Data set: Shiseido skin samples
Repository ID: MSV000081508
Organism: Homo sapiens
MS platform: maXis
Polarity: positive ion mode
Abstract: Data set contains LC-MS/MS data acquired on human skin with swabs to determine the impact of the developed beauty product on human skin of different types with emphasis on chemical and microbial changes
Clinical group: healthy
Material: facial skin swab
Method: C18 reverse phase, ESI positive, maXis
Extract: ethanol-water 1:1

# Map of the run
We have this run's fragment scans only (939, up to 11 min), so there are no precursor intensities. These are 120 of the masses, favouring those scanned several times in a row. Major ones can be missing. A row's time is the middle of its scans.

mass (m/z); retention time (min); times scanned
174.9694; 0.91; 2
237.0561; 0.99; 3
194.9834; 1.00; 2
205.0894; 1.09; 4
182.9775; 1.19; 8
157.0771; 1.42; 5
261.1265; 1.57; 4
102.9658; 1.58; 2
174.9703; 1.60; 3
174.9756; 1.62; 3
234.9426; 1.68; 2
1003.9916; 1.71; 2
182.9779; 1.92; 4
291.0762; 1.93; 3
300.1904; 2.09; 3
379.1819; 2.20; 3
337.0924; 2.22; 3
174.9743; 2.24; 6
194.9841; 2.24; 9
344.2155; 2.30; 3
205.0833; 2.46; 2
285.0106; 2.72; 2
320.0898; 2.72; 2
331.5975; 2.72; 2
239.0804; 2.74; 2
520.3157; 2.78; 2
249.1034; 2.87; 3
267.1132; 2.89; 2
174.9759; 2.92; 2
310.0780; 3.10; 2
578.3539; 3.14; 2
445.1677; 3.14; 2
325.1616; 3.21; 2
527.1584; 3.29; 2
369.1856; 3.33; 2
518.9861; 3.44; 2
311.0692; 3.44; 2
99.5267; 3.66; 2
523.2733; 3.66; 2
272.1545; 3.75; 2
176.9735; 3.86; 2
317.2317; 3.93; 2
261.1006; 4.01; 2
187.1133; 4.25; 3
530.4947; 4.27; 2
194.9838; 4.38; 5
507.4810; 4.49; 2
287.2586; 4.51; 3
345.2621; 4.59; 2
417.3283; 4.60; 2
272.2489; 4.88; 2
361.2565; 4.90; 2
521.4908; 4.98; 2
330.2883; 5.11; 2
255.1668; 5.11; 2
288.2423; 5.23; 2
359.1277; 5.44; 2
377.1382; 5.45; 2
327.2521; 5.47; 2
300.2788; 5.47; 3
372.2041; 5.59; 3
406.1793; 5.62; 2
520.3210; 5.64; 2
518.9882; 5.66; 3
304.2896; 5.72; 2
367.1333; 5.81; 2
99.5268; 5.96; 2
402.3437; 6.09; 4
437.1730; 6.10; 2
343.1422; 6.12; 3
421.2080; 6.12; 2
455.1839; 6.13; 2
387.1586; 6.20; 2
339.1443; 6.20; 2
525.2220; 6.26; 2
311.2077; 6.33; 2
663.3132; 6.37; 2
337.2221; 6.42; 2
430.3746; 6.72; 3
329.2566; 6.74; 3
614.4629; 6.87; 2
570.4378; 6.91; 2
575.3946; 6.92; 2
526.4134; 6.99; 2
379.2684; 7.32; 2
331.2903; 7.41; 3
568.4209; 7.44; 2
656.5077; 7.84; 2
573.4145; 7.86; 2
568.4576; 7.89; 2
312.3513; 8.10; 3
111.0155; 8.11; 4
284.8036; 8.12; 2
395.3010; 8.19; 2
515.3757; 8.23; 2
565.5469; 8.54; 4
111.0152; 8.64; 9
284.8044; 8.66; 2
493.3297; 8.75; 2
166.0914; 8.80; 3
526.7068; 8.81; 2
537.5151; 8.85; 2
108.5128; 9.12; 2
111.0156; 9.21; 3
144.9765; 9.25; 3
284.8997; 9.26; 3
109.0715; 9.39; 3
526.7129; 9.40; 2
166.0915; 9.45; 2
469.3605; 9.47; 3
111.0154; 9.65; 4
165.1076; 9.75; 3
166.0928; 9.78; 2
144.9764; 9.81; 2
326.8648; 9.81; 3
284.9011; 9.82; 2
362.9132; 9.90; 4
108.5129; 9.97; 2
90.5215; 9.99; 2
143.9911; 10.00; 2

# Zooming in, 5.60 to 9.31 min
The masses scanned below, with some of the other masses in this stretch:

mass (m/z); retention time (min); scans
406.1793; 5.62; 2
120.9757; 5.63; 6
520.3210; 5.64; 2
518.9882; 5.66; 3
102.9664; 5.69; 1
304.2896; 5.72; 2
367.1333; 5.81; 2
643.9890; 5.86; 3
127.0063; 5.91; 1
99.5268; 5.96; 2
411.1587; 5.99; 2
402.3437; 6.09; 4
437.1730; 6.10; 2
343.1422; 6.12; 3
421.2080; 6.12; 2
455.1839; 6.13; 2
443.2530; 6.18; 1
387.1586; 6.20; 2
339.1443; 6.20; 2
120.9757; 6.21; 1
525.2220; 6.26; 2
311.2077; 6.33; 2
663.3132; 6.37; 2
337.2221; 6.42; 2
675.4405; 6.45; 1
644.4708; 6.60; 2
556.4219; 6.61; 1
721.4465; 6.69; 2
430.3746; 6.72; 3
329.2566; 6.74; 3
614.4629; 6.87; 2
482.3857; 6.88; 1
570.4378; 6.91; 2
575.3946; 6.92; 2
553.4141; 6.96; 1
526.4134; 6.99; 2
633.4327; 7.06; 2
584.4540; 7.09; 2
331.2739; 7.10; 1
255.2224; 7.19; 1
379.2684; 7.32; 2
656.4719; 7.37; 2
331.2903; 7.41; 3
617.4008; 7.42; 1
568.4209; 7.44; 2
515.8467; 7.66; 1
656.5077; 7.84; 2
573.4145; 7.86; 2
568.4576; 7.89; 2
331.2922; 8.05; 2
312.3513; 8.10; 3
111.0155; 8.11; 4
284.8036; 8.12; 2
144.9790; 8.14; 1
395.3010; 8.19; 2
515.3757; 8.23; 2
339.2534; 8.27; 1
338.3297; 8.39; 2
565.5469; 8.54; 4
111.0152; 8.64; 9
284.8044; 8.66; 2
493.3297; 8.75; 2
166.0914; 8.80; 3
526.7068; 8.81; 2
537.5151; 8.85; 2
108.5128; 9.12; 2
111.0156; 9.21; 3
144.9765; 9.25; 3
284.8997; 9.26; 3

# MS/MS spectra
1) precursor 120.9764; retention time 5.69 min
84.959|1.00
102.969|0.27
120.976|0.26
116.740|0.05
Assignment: Likely inorganic or metal-containing ion. This scan alone may not settle the call. Estimated probability 0.68.

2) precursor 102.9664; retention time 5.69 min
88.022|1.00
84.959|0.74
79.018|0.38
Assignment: Ion formula probably C3H3S2+. Possibly formed in the source. Some main peaks are unassigned, so the spectrum may be mixed.

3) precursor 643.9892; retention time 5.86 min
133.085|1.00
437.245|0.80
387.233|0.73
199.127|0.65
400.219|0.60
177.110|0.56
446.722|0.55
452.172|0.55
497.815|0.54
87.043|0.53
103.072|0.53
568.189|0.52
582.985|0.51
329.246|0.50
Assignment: Fragments with one fitting formula: 87.043 C4H7O2+. No confident formula. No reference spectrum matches.

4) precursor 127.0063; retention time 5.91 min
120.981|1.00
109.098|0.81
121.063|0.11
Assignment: Ion formula probably C2H7O4S+.

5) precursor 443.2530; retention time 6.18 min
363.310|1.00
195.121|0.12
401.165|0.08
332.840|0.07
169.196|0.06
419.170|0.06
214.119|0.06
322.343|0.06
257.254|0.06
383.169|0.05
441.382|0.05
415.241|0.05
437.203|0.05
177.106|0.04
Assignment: Ion formula probably C21H41NaO6P+. This ion alone may not settle the call. Some main peaks are unassigned, so the spectrum may be mixed.

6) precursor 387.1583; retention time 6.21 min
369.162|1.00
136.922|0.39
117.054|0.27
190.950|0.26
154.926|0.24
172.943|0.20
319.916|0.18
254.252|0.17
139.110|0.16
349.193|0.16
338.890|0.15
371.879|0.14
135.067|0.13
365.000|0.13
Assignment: Fragments with one fitting formula: 117.054 C5H9O3+. No confident formula. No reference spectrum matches.

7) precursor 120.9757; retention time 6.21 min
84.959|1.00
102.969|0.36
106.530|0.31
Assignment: Likely inorganic or metal-containing ion. This scan alone may not settle the call. Estimated probability 0.69.

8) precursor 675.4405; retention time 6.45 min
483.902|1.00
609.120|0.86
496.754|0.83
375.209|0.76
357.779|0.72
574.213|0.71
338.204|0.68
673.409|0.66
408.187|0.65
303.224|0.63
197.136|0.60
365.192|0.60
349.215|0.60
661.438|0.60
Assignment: No confident formula. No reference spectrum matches.

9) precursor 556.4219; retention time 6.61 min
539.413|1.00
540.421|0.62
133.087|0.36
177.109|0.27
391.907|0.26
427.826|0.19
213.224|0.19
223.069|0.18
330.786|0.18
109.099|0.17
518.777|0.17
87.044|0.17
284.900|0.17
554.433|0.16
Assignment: Fragments with one fitting formula: 87.044 C4H7O2+. Candidate ion formulas, none certain: C31H58NO7+, score 0.19. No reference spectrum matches.

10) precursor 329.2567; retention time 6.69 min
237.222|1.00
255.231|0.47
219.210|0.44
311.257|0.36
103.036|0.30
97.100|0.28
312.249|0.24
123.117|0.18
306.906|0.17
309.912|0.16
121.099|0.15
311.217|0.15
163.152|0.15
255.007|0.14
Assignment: Fragments with one fitting formula: 97.100 C7H13+. Candidate ion formulas, none certain: C16H33N4O3+, score 0.10. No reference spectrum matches.

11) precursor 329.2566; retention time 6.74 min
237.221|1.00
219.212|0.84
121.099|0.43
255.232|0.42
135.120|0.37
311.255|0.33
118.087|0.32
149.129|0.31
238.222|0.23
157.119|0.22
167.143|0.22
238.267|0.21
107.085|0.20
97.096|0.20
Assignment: Fragments with one fitting formula: 118.087 C5H12NO2+. No confident formula. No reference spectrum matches.

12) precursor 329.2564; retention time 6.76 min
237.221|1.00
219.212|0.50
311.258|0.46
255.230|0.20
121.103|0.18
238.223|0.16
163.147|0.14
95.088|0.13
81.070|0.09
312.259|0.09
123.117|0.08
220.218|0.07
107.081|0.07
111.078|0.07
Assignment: Fragments with one fitting formula: 95.088 C7H11+. No confident formula. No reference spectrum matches.

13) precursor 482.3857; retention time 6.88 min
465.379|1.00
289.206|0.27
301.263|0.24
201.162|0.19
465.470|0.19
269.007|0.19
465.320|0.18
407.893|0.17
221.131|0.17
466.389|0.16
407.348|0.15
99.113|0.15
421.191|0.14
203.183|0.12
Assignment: Candidate ion formulas, none certain: C28H52NO5+, score 0.35. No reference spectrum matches.

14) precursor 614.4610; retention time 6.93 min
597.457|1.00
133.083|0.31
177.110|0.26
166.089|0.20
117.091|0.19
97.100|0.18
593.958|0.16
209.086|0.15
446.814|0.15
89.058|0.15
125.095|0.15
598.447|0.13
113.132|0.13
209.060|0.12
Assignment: Fragments with one fitting formula: 113.132 C8H17+, 97.100 C7H13+. No confident formula. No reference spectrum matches.

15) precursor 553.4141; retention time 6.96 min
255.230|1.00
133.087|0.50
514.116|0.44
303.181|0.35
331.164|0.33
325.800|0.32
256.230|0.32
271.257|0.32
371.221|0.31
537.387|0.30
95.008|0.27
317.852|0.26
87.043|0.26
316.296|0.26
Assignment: Fragments with one fitting formula: 87.043 C4H7O2+. No confident formula. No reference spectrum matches.

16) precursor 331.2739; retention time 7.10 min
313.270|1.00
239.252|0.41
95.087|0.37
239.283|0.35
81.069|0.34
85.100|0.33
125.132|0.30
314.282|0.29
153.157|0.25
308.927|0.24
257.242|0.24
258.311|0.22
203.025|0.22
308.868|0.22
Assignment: Fragments with one fitting formula: 125.132 C9H17+, 95.087 C7H11+, 85.100 C6H13+. No confident formula. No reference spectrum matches.

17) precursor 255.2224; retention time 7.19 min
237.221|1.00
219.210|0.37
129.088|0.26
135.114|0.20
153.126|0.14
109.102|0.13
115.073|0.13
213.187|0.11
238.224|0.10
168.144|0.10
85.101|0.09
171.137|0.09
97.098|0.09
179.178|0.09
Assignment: No confident formula. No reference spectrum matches.

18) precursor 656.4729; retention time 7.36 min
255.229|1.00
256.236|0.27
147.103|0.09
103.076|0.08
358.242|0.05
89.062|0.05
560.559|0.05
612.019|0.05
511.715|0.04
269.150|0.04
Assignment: Ion formula probably C36H66NO9+. Estimated probability 0.68.
Annotated peaks:
m/z 103.076 C5H11O2+
m/z 147.103 C7H15O3+
m/z 255.229 C16H31O2+
m/z 358.242 C22H32NO3+

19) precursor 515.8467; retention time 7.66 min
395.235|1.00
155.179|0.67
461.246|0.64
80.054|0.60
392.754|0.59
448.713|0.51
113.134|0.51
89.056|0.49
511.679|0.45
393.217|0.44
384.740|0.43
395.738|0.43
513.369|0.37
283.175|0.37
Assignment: Fragments with one fitting formula: 155.179 C11H23+, 113.134 C8H17+. No confident formula. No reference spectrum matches.

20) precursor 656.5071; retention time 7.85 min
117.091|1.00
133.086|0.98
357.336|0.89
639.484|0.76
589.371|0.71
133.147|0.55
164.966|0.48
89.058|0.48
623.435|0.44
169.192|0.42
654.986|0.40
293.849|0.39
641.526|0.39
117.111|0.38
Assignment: Mass differences fit NH3 to 639.484. Fragments with one fitting formula: 133.147 C5H17N4+. No confident formula. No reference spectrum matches.

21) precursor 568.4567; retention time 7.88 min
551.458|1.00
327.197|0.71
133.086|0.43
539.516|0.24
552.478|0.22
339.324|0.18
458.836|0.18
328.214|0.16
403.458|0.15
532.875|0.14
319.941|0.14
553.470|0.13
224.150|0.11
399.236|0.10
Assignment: Ion formula probably C33H62NO6+. This spectrum alone may not be enough to confirm it.

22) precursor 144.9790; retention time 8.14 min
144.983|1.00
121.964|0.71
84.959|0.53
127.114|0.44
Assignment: Likely inorganic or metal-containing ion. This scan alone may not settle the call. Estimated probability 0.70.

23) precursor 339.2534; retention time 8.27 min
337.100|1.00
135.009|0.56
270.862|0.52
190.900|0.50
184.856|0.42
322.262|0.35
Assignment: Ion formula probably C18H36NaO4+. This scan alone may not settle the call.

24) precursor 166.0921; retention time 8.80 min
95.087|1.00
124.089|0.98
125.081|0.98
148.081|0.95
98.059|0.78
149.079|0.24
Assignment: Mass differences fit H2O to 148.081. No confident formula. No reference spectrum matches.

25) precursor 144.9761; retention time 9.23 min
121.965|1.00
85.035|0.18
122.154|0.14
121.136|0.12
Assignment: Likely inorganic or metal-containing ion. This scan alone may not settle the call. Estimated probability 0.70.

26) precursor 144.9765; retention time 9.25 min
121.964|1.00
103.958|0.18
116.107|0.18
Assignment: Likely inorganic or metal-containing ion. This scan alone may not settle the call. Estimated probability 0.78.

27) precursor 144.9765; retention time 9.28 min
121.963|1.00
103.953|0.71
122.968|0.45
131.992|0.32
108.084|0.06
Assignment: Likely inorganic or metal-containing ion. Estimated probability 0.80.

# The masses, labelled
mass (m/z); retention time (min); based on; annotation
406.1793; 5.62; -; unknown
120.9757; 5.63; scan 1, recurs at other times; probably an inorganic or metal-containing ion (perhaps background, or a peak's tail)
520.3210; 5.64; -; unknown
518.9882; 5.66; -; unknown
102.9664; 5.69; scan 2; tentatively C3H3S2+ (the spectrum may be mixed)
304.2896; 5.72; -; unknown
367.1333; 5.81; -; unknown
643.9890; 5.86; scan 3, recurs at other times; unknown (perhaps background, or a peak's tail)
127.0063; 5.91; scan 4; tentatively C2H7O4S+
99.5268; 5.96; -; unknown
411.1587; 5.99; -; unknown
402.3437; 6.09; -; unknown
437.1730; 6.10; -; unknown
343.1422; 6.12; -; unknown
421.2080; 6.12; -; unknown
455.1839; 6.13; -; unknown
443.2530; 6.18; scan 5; tentatively C21H41NaO6P+ (the spectrum may be mixed)
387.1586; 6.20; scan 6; unknown
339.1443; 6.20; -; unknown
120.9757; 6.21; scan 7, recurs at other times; probably an inorganic or metal-containing ion (perhaps background, or a peak's tail)
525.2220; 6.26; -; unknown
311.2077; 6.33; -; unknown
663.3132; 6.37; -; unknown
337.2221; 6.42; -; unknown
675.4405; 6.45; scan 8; unknown
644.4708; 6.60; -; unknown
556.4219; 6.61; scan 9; unknown
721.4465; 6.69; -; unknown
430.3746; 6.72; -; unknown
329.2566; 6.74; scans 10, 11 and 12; unknown
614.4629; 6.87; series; probably a PEG-type polymer or detergent, in a series 44.026 Da apart in neutral mass
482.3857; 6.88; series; probably a PEG-type polymer or detergent, in a series 44.026 Da apart in neutral mass
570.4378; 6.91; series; probably a PEG-type polymer or detergent, in a series 44.026 Da apart in neutral mass
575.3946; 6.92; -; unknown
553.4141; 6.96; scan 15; unknown
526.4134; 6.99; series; probably a PEG-type polymer or detergent, in a series 44.026 Da apart in neutral mass
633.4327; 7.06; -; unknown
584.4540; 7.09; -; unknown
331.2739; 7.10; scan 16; unknown
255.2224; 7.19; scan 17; unknown
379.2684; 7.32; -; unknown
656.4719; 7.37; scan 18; tentatively C36H66NO9+
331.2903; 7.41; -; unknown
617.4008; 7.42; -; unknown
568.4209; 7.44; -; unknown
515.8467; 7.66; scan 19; unknown
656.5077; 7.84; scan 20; unknown
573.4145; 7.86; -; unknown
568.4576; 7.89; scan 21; tentatively C33H62NO6+
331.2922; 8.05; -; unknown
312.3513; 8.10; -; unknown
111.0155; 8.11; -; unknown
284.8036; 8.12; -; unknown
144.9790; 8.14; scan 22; probably an inorganic or metal-containing ion
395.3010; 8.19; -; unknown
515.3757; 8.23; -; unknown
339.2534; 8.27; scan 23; tentatively C18H36NaO4+
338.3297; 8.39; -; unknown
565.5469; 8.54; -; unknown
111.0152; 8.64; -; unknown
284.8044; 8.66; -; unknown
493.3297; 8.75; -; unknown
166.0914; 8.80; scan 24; unknown
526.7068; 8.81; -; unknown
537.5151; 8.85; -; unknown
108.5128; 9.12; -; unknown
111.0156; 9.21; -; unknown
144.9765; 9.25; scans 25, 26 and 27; probably an inorganic or metal-containing ion
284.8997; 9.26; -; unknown